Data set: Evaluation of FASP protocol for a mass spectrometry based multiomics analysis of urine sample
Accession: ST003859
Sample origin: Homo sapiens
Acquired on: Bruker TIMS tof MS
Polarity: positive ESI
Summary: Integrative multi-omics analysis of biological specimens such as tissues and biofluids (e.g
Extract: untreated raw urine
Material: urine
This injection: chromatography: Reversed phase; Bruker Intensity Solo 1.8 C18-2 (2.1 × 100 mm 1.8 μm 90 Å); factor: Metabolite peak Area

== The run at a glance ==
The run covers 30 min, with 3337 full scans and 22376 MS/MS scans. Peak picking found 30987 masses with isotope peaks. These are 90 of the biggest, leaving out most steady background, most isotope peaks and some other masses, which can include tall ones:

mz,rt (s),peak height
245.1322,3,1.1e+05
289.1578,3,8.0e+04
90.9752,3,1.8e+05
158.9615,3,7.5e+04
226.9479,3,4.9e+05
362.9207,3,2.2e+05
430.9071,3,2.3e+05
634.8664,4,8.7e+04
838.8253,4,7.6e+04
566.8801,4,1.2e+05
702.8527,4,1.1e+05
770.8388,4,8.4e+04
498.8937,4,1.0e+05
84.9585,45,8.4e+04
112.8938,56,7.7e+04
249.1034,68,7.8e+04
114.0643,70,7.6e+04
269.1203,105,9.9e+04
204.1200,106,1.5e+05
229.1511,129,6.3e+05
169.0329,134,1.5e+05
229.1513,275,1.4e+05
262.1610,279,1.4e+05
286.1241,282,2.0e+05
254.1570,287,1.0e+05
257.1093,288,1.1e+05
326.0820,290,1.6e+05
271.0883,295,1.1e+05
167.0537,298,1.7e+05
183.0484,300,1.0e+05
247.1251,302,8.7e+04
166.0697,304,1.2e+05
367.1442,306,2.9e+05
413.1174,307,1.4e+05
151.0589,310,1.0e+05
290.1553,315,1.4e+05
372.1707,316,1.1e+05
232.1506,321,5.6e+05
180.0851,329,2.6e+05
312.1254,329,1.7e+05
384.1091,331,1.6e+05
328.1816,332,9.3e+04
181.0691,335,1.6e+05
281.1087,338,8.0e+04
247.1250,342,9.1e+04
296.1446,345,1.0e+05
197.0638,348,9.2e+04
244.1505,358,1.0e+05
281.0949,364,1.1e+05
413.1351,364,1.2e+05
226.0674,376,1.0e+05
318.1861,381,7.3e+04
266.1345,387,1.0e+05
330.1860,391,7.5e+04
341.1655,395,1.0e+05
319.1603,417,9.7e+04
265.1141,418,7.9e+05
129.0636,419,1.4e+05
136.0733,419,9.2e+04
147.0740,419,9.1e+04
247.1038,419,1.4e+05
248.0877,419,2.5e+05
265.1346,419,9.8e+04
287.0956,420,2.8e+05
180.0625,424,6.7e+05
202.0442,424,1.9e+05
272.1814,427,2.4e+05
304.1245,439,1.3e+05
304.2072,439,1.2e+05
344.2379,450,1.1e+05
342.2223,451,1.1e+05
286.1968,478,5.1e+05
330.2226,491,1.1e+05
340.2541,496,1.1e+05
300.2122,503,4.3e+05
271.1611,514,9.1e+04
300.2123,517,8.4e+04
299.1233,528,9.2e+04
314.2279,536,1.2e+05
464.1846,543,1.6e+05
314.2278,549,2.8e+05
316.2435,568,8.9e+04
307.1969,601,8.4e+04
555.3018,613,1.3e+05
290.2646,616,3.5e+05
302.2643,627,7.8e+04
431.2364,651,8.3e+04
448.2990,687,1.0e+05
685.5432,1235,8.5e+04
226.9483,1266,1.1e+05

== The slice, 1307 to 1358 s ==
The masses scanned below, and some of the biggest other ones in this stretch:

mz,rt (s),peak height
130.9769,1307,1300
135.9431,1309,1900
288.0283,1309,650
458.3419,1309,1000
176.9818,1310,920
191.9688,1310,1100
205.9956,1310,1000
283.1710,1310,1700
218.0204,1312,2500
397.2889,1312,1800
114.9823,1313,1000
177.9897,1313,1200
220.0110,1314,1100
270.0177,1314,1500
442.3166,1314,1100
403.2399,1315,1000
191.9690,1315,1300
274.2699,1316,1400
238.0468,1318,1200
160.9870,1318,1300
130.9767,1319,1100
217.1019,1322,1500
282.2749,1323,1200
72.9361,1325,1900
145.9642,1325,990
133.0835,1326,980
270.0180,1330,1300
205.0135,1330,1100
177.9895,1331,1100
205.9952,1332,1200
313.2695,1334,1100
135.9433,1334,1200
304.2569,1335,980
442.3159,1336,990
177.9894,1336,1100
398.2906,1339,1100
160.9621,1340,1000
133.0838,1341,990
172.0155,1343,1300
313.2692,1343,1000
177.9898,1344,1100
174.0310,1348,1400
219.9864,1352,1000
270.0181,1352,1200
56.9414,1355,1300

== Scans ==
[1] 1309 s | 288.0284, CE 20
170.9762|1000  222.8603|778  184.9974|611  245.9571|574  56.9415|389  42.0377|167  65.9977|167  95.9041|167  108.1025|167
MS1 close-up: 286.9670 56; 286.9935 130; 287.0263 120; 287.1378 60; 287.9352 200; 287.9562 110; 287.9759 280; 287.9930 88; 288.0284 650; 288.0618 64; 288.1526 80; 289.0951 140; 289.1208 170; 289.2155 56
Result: Reads as inorganic or metal-containing ion. (p = 0.65) The spectrum may be mixed.

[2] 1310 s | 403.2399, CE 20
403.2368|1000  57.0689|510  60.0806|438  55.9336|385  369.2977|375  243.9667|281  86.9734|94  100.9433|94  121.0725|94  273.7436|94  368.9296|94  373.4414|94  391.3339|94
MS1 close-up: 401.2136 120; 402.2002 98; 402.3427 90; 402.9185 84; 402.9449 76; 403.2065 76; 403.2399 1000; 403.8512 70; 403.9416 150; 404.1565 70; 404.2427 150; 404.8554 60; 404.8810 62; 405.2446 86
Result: Low-mass fragments fit 60.0806 C3H10N+, 57.0689 C4H9+.

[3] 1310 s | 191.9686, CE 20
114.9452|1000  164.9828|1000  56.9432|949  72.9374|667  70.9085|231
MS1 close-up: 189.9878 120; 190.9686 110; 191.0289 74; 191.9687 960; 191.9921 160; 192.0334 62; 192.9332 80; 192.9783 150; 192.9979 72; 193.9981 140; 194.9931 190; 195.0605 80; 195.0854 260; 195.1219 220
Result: Reads as inorganic or metal-containing ion. (p = 0.65)

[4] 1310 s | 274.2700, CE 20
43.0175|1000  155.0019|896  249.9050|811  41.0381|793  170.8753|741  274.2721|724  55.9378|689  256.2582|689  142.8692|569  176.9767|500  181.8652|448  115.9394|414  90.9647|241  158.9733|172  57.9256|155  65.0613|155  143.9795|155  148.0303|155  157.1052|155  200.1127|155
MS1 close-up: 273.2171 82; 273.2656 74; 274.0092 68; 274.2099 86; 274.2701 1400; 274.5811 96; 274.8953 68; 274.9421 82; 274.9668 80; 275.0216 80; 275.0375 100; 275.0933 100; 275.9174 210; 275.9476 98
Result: Best ion formula, uncertain: C16H36NO2+. This scan alone may not settle the call. Some main peaks are unassigned, so the spectrum may be mixed.

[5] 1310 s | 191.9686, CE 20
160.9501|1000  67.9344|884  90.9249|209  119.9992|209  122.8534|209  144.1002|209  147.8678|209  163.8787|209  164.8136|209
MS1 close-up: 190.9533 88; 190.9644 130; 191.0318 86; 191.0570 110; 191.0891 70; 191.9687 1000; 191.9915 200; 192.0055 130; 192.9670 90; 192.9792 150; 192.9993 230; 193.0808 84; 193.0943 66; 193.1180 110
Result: Reads as inorganic or metal-containing ion. (p = 0.65)

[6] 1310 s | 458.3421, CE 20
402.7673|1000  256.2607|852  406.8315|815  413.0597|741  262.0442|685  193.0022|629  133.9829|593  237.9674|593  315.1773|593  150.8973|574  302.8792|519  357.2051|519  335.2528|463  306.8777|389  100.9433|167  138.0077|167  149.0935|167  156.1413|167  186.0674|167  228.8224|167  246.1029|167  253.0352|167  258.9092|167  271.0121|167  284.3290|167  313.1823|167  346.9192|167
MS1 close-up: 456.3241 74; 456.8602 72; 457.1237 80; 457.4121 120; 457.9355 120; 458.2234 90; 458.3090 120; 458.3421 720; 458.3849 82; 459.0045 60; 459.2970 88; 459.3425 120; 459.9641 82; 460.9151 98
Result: Best ion formula, uncertain: C25H48NO6+. This ion alone may not settle the call. Some main peaks are unassigned, so the spectrum may be mixed.

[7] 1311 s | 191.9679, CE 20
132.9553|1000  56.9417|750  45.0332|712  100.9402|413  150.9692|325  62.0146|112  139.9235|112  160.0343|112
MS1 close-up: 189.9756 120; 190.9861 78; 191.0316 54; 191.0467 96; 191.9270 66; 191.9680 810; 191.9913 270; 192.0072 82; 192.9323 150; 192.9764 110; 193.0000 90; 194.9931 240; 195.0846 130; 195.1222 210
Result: Reads as inorganic or metal-containing ion. (p = 0.65)

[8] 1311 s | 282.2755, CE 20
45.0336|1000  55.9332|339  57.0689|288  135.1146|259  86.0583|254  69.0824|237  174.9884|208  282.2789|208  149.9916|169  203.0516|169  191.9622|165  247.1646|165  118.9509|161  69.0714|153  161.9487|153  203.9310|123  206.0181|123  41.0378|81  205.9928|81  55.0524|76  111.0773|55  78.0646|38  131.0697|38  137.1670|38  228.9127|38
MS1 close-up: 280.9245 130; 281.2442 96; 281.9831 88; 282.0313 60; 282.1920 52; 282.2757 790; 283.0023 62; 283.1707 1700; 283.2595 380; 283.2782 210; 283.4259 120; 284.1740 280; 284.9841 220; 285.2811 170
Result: The ion is C18H36NO+. This scan alone may not settle the call.

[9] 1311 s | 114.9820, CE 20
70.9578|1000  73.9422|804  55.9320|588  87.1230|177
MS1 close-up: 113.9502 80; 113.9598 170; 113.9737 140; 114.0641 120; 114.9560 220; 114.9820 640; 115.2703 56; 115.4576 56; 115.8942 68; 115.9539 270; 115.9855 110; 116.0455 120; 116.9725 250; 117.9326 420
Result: Reads as inorganic or metal-containing ion. (p = 0.65)

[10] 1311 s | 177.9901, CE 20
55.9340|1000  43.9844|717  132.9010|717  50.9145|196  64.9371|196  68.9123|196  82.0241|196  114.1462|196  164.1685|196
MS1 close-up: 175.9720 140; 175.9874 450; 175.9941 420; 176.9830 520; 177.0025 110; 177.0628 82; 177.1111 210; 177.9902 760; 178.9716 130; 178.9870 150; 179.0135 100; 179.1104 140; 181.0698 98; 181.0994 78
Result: Reads as inorganic or metal-containing ion. (p = 0.65)

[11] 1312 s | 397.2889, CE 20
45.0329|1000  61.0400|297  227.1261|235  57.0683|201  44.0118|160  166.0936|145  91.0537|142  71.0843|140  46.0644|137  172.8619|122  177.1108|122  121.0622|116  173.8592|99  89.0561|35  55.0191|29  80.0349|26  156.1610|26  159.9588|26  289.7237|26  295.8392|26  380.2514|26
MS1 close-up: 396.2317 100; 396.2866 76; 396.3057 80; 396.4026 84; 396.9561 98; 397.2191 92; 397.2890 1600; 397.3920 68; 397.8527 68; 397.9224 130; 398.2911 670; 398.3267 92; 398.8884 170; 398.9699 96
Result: Best ion formula, uncertain: C23H41O5+. This scan alone may not settle the call. (p = 0.70).
Possible structures for C23H40O5 [M+H]+ (probability): Pimilprost, CCCCC(C)CC(O)C=CC1C(O)CC2CC(CCOCC(=O)OC)CC21: 0.17; not listed: 0.83
Peak assignments: 45.0329 C2H5O+; 57.0683 C4H9+; 71.0843 C5H11+; 91.0537 C7H7+; 227.1261 C12H19O4+ (loss of C11H22O)

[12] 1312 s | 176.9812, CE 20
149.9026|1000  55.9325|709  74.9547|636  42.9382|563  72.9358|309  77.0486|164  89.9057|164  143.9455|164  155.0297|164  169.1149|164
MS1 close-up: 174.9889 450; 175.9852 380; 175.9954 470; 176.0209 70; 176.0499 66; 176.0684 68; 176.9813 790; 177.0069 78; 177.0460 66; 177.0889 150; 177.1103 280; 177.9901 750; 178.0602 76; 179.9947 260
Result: Reads as inorganic or metal-containing ion. (p = 0.65)

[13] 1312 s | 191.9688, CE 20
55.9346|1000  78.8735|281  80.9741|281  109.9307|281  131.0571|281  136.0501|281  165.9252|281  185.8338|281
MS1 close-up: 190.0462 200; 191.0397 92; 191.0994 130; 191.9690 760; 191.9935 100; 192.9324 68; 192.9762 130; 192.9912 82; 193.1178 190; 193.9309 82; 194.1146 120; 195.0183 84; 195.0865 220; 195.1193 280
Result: Reads as inorganic or metal-containing ion. (p = 0.65)

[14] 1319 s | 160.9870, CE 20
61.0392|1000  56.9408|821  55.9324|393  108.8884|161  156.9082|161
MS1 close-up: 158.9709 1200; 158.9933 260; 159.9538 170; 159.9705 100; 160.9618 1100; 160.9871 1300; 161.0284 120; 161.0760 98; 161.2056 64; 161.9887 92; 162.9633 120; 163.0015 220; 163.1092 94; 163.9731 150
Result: Reads as inorganic or metal-containing ion. (p = 0.65) The spectrum may be mixed.

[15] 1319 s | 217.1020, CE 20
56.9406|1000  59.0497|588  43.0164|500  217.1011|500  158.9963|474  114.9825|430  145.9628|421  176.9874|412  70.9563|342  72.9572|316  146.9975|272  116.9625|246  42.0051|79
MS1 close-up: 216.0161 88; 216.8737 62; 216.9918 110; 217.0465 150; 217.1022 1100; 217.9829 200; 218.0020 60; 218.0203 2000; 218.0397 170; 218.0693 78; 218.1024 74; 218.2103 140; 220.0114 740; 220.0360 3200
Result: Reads as inorganic or metal-containing ion. This scan alone may not settle the call. (p = 0.78)

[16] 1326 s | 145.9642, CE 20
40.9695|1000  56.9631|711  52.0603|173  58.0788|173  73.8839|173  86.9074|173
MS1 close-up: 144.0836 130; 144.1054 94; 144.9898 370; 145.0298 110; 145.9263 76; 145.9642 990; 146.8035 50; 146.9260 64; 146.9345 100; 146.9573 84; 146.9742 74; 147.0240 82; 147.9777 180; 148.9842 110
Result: Reads as inorganic or metal-containing ion. (p = 0.65)

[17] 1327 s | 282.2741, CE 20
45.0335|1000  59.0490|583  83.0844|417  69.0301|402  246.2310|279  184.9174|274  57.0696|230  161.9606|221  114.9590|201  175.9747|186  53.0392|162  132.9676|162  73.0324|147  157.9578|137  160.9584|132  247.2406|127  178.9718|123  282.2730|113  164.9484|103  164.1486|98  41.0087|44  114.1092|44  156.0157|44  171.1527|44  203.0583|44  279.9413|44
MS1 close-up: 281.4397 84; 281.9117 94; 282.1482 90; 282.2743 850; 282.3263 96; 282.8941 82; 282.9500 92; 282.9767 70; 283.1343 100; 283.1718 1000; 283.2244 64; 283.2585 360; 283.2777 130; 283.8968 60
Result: Best ion formula, uncertain: C18H36NO+. This scan alone may not settle the call. (p = 0.89).
Peak assignments: 45.0335 C2H5O+; 53.0392 C4H5+; 57.0696 C4H9+; 59.0490 C3H7O+; 83.0844 C6H11+ (loss of C12H25NO); 247.2406 C18H31+ (loss of H2O + NH3)

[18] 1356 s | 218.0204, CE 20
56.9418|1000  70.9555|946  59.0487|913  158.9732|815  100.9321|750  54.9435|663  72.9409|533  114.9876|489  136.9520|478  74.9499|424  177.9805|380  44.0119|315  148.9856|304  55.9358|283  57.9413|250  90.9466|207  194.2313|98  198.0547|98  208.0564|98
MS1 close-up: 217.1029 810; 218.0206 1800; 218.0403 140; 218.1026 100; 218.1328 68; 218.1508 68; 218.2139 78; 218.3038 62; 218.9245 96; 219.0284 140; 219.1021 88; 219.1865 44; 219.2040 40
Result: Reads as inorganic or metal-containing ion. (p = 0.65)

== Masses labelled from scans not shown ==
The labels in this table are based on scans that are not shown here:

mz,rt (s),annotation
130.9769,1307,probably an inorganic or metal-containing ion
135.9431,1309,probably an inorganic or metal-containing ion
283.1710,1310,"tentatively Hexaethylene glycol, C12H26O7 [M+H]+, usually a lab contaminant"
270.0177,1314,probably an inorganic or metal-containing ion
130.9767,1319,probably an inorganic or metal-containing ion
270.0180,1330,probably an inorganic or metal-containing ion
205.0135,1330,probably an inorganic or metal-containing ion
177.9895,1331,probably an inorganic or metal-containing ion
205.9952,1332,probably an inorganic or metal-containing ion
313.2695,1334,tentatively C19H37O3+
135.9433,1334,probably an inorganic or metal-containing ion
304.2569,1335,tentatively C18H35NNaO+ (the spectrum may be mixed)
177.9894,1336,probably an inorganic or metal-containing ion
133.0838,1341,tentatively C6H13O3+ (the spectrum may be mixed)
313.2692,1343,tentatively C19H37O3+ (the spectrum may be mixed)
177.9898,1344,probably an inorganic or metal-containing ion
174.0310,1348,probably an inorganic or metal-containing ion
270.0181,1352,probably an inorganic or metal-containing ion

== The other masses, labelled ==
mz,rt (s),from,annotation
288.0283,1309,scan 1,probably an inorganic or metal-containing ion
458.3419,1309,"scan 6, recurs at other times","tentatively C25H48NO6+ (the spectrum may be mixed) (perhaps background, or a peak's tail)"
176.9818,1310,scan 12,probably an inorganic or metal-containing ion
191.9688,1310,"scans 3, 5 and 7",probably an inorganic or metal-containing ion
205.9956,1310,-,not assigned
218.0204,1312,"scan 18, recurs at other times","probably an inorganic or metal-containing ion (perhaps background, or a peak's tail)"
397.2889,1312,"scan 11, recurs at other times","tentatively C23H41O5+ (perhaps background, or a peak's tail)"
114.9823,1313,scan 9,probably an inorganic or metal-containing ion
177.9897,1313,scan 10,probably an inorganic or metal-containing ion
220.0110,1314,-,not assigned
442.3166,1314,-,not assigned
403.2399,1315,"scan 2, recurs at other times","not assigned (perhaps background, or a peak's tail)"
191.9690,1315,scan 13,probably an inorganic or metal-containing ion
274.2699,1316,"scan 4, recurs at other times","tentatively C16H36NO2+ (the spectrum may be mixed) (perhaps background, or a peak's tail)"
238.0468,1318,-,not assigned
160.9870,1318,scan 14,probably an inorganic or metal-containing ion
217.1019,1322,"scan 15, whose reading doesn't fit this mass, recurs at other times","not assigned (perhaps background, or a peak's tail)"
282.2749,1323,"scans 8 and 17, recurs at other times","probably C18H36NO+ (perhaps background, or a peak's tail)"
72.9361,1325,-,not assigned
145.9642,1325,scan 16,probably an inorganic or metal-containing ion
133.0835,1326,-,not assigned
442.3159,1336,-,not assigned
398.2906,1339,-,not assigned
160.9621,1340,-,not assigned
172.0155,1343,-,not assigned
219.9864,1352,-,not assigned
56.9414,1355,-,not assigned